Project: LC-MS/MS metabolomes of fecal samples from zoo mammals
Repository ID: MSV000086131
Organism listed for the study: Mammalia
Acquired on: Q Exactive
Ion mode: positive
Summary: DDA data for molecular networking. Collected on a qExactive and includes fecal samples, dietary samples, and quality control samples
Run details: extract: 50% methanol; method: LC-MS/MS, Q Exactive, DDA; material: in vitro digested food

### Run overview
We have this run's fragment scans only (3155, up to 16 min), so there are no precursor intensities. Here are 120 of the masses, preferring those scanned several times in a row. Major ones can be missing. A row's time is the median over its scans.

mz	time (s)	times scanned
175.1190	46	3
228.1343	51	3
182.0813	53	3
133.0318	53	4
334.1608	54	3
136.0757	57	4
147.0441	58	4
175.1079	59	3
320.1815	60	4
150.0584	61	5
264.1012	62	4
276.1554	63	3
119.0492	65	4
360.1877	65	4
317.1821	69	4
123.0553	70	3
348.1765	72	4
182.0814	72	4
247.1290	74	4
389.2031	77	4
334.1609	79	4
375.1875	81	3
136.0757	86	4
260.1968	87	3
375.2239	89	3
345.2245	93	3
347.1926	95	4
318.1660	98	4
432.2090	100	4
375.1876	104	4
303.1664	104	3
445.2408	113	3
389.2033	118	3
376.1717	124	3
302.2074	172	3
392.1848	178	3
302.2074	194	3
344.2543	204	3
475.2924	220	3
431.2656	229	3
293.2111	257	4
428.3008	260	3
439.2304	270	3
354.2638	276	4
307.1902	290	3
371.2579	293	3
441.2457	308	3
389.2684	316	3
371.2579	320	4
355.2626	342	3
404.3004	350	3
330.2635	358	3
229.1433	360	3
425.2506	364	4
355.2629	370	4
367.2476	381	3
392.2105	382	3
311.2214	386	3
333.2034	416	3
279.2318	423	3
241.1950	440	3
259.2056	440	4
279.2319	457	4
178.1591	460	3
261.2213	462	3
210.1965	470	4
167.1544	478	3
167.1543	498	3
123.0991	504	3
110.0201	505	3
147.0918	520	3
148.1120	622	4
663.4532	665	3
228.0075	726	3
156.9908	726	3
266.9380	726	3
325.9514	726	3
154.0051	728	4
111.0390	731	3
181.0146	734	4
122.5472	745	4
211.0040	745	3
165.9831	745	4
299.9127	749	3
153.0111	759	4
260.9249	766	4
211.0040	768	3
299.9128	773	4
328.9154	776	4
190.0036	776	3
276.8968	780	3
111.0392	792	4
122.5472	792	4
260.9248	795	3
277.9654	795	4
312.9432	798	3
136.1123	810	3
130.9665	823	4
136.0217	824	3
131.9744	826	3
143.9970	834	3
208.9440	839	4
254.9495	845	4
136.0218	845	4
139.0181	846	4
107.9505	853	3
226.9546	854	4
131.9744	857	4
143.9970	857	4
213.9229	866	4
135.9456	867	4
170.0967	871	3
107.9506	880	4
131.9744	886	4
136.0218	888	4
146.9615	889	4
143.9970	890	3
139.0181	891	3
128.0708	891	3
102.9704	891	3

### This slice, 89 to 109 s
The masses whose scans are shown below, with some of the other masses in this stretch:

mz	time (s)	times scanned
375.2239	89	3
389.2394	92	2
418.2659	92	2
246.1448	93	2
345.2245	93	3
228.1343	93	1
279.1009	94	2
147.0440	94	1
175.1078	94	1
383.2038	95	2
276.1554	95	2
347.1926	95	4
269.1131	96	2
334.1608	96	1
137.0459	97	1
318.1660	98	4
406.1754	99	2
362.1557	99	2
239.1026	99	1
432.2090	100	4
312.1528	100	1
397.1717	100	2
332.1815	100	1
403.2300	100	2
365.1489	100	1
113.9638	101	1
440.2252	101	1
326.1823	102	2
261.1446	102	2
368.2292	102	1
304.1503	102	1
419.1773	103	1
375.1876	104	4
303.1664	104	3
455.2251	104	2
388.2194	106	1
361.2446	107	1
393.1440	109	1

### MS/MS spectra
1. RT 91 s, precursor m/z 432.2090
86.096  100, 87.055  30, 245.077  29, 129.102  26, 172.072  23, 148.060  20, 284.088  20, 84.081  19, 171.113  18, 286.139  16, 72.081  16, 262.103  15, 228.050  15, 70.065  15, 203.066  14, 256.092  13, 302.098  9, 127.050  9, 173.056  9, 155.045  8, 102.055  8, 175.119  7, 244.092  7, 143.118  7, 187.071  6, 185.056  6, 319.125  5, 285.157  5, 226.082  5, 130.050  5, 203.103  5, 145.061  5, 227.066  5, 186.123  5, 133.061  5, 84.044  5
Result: Likely formula C17H29N5O8 ([M+H]+, ion C17H30N5O8+). Likely class: Polypeptides.
Ranked candidates for C17H29N5O8 [M+H]+:
- CCC(C)C(N)C(=O)NCC(=O)NC(CC(N)=O)C(=O)NC(CCC(=O)O)C(=O)O (in silico), p=0.10
- other, p=0.90

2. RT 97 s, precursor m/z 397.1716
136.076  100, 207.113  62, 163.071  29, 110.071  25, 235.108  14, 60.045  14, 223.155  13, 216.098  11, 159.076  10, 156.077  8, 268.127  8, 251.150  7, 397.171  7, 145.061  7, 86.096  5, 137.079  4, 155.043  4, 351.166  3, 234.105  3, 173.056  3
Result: Assigned ions: 207.113 C11H15N2O2+, 163.071 C5H11N2O4+, 136.076 C8H10NO+. Likely formula C17H24N4O7 ([M+H]+, ion C17H25N4O7+). Likely class: Polypeptides.
Ranked candidates for C17H24N4O7 [M+H]+:
- CC(NC(=O)C(N)Cc1ccc(O)cc1)C(=O)NC(CO)C(=O)NCC(=O)O (in silico), p=0.16
- other, p=0.84

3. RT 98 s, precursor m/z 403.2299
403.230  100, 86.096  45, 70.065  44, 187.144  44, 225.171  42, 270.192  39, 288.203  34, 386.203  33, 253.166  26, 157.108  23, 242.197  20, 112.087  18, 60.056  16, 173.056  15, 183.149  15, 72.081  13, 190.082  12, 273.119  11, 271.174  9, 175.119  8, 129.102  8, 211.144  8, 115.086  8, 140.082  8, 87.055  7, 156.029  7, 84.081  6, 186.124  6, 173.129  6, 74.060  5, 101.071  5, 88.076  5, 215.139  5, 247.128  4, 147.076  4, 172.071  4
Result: Fragment formulas: 225.171 C11H21N4O+, 187.144 C9H19N2O2+, 86.096 C5H12N+, 70.065 C4H8N+. Likely formula C16H30N6O6 ([M+H]+, ion C16H31N6O6+). Likely class: Polypeptides.
Ranked candidates for C16H30N6O6 [M+H]+:
- Arg-Ile-Asp, CCC(C)C(NC(=O)C(N)CCCN=C(N)N)C(=O)NC(CC(=O)O)C(=O)O, p=0.10
- Arg-Leu-Asp, CC(C)CC(NC(=O)C(N)CCCN=C(N)N)C(=O)NC(CC(=O)O)C(=O)O, p=0.03
- other, p=0.87

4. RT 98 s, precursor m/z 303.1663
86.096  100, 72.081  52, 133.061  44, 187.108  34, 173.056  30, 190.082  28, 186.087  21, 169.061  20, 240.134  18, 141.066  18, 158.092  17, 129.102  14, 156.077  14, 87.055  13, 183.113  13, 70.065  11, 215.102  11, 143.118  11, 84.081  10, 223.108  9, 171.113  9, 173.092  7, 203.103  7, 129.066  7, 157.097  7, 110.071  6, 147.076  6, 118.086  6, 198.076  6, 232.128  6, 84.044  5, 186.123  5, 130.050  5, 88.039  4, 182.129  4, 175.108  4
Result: Assigned product ions: 86.096 C5H12N+, 72.081 C4H10N+. Likely formula C12H22N4O5 ([M+H]+, ion C12H23N4O5+).

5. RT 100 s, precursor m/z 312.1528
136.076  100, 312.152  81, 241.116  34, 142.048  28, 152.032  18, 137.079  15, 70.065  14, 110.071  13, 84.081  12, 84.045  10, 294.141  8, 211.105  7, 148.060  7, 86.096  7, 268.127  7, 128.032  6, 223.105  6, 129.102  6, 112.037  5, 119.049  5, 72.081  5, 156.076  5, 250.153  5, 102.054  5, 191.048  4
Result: Fragment formulas: 241.116 C9H18N2NaO4+, 152.032 C5H7NNaO3+, 142.048 C4H9NNaO3+, 136.076 C8H10NO+, 110.071 C5H8N3+, 70.065 C4H8N+. Tentative composition C12H23N3NaO5+.
Ranked candidates for C12H23N3O5 [M+Na]+:
- Gly-Thr-Leu, CC(C)CC(NC(=O)C(NC(=O)CN)C(C)O)C(=O)O, p=0.19
- Leu-Gly-Thr, CC(C)CC(N)C(=O)NCC(=O)NC(C(=O)O)C(C)O, p=0.06
- other, p=0.75

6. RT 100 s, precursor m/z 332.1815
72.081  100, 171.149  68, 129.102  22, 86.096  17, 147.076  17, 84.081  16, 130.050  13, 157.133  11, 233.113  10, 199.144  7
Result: Fragment formulas: 171.149 C9H19N2O+, 147.076 C5H11N2O3+, 129.102 C6H13N2O+, 86.096 C5H12N+, 84.081 C5H10N+, 72.081 C4H10N+. Likely formula C14H25N3O6 ([M+H]+, ion C14H26N3O6+).
Ranked candidates for C14H25N3O6 [M+H]+:
- Val-Val-Asp, CC(C)C(N)C(=O)NC(C(=O)NC(CC(=O)O)C(=O)O)C(C)C, p=0.16
- other, p=0.84

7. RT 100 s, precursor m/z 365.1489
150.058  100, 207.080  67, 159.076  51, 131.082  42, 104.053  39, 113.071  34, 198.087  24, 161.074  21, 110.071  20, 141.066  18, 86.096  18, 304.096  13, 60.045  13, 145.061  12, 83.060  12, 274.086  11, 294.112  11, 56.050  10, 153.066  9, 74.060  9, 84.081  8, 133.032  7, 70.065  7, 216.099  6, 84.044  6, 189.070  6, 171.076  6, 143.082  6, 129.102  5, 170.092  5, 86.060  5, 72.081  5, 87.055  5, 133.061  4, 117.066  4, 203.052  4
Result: Likely formula C13H24N4O6S ([M+H]+, ion C13H25N4O6S+). Likely class: Polypeptides.
Ranked candidates for C13H24N4O6S [M+H]+:
- CSCCC(NC(=O)CNC(=O)C(CO)NC(=O)C(C)N)C(=O)O (in silico), p=0.22
- other, p=0.78

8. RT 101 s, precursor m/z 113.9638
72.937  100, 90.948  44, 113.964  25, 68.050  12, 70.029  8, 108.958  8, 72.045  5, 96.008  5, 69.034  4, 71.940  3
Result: Probably not a sample metabolite as such: iron adduct ion, FeC2H4NO+.

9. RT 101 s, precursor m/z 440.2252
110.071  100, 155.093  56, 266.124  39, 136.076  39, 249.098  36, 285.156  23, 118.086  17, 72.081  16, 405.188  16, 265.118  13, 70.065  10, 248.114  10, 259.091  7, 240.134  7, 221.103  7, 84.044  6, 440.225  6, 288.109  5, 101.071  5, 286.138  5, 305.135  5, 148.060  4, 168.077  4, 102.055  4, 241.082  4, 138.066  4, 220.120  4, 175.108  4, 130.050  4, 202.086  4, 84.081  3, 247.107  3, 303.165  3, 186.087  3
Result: Fragments: 285.156 C12H21N4O4+, 266.124 C11H16N5O3+, 249.098 C11H13N4O3+, 155.093 C6H11N4O+, 136.076 C8H10NO+, 110.071 C5H8N3+. Likely formula C18H29N7O6 ([M+H]+, ion C18H30N7O6+). Likely class: Polypeptides.
Ranked candidates for C18H29N7O6 [M+H]+:
- CC(C)C(NC(=O)CNC(=O)C(CCC(N)=O)NC(=O)C(N)Cc1cnc[nH]1)C(=O)O (in silico), p=0.22
- other, p=0.78

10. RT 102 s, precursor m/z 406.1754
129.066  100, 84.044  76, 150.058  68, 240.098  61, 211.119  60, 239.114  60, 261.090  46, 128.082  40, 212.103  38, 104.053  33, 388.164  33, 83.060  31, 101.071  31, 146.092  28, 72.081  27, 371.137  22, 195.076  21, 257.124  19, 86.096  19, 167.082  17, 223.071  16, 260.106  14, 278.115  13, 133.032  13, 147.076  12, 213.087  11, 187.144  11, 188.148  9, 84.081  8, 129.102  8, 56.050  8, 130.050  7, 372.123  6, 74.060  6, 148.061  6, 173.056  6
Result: Neutral losses: H2O to 388.164. Assigned product ions: 129.066 C5H9N2O2+, 84.044 C4H6NO+. [M+H]+ of C15H27N5O6S; a weak lead is Gln-Gln-Met, CSCCC(NC(=O)C(CCC(N)=O)NC(=O)C(N)CCC(N)=O)C(=O)O or something close to it. Likely class: Polypeptides.

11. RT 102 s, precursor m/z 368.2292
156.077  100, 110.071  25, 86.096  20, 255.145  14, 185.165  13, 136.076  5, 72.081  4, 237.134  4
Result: Fragment formulas: 255.145 C11H19N4O3+, 185.165 C10H21N2O+, 156.077 C6H10N3O2+, 136.076 C8H10NO+, 110.071 C5H8N3+, 86.096 C5H12N+. Likely formula C17H29N5O4 ([M+H]+, ion C17H30N5O4+). Likely class: Polypeptides.

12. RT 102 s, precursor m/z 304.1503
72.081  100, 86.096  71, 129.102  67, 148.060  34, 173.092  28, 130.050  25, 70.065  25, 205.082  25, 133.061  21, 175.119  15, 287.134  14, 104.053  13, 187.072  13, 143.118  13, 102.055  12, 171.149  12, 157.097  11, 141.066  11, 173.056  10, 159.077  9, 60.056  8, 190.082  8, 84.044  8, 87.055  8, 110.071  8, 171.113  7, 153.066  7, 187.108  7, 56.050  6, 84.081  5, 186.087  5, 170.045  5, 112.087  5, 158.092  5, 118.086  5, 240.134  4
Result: Assigned product ions: 86.096 C5H12N+, 72.081 C4H10N+. [M+H]+ of C12H21N3O6; a weak lead is Val-Gly-Glu, CC(C)C(N)C(=O)NCC(=O)NC(CCC(=O)O)C(=O)O or something close to it.
Ranked candidates for C12H21N3O6 [M+H]+:
- Val-Gly-Glu, CC(C)C(N)C(=O)NCC(=O)NC(CCC(=O)O)C(=O)O, p=0.29
- Gly-Val-Glu, CC(C)C(NC(=O)CN)C(=O)NC(CCC(=O)O)C(=O)O, p=0.03
- other, p=0.68

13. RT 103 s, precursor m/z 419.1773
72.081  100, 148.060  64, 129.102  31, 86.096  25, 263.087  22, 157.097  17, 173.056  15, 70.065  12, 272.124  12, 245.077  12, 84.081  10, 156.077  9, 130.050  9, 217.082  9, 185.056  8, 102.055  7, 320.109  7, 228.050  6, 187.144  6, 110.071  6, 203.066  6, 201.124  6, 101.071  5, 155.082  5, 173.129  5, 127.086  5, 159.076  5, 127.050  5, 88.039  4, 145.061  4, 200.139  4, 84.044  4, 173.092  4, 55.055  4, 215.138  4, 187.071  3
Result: Fragments: 148.060 C5H10NO4+, 129.102 C6H13N2O+, 72.081 C4H10N+. [M+H]+ of C16H26N4O9; a weak lead is CC(C)C(N)C(=O)NCC(=O)NC(CC(=O)O)C(=O)NC(CCC(=O)O)C(=O)O or something close to it. Likely class: Polypeptides.

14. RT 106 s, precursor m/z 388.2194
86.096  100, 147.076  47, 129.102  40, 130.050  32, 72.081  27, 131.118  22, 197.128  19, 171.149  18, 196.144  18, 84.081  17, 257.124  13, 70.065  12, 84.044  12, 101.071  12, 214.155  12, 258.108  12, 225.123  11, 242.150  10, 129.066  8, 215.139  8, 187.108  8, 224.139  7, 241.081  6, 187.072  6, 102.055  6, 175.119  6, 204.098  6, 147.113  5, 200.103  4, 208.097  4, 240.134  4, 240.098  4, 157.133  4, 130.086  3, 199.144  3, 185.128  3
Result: Assigned ions: 147.076 C5H11N2O3+, 131.118 C6H15N2O+, 130.050 C5H8NO3+, 129.102 C6H13N2O+, 86.096 C5H12N+, 72.081 C4H10N+. [M+H]+ of C16H29N5O6; a weak lead is Gln-Leu-Gln, CC(C)CC(NC(=O)C(N)CCC(N)=O)C(=O)NC(CCC(N)=O)C(=O)O or something close to it. Likely class: Polypeptides.
Ranked candidates for C16H29N5O6 [M+H]+:
- Gln-Leu-Gln, CC(C)CC(NC(=O)C(N)CCC(N)=O)C(=O)NC(CCC(N)=O)C(=O)O, p=0.14
- other, p=0.86

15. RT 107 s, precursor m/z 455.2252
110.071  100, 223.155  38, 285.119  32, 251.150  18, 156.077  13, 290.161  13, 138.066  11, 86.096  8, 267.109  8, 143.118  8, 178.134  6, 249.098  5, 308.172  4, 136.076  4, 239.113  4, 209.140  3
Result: Assigned product ions: 223.155 C11H19N4O+, 110.071 C5H8N3+. Likely formula C19H30N6O7 ([M+H]+, ion C19H31N6O7+). Likely class: Polypeptides.

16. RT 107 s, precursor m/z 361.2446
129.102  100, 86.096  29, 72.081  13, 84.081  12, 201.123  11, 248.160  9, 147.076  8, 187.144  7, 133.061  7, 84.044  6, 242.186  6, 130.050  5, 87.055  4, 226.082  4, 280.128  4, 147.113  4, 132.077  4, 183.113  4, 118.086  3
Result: Fragments: 129.102 C6H13N2O+, 86.096 C5H12N+, 72.081 C4H10N+. Likely formula C16H32N4O5 ([M+H]+, ion C16H33N4O5+).

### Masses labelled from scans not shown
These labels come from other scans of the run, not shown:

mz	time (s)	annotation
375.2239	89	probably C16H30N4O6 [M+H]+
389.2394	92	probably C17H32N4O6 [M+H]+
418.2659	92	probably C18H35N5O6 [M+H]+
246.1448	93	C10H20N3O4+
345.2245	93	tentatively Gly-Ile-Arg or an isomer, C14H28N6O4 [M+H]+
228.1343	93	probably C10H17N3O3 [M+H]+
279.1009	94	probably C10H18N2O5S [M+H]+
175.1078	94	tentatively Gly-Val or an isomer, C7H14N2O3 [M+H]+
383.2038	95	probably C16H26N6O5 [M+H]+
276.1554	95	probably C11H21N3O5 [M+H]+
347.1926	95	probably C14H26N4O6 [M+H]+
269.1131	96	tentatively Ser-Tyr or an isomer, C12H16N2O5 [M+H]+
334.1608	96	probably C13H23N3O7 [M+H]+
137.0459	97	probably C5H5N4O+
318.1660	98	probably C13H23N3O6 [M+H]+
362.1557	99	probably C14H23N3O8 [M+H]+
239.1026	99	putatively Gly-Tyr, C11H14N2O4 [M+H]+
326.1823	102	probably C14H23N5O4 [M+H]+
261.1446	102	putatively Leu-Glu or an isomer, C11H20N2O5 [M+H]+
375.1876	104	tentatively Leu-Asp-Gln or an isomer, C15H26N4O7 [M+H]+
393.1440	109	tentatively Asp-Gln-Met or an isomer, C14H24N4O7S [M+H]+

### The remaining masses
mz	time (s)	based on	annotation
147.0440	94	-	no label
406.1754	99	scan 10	tentatively Gln-Gln-Met or an isomer, C15H27N5O6S [M+H]+
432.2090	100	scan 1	probably C17H29N5O8 [M+H]+
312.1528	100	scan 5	tentatively C12H23N3NaO5+
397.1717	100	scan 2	probably C17H24N4O7 [M+H]+
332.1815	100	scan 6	probably C14H25N3O6 [M+H]+
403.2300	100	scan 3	probably C16H30N6O6 [M+H]+
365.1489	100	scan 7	probably C13H24N4O6S [M+H]+
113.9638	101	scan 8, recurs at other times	probably an iron adduct ion (perhaps background, or a peak's tail)
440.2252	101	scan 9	probably C18H29N7O6 [M+H]+
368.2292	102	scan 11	probably C17H29N5O4 [M+H]+
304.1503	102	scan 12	tentatively Val-Gly-Glu or an isomer, C12H21N3O6 [M+H]+
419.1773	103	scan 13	tentatively CC(C)C(N)C(=O)NCC(=O)NC(CC(=O)O)C(=O)NC(CCC(=O)O)C(=O)O or an isomer, C16H26N4O9 [M+H]+
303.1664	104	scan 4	probably C12H22N4O5 [M+H]+
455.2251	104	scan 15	probably C19H30N6O7 [M+H]+
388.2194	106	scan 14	tentatively Gln-Leu-Gln or an isomer, C16H29N5O6 [M+H]+
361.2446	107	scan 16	probably C16H32N4O5 [M+H]+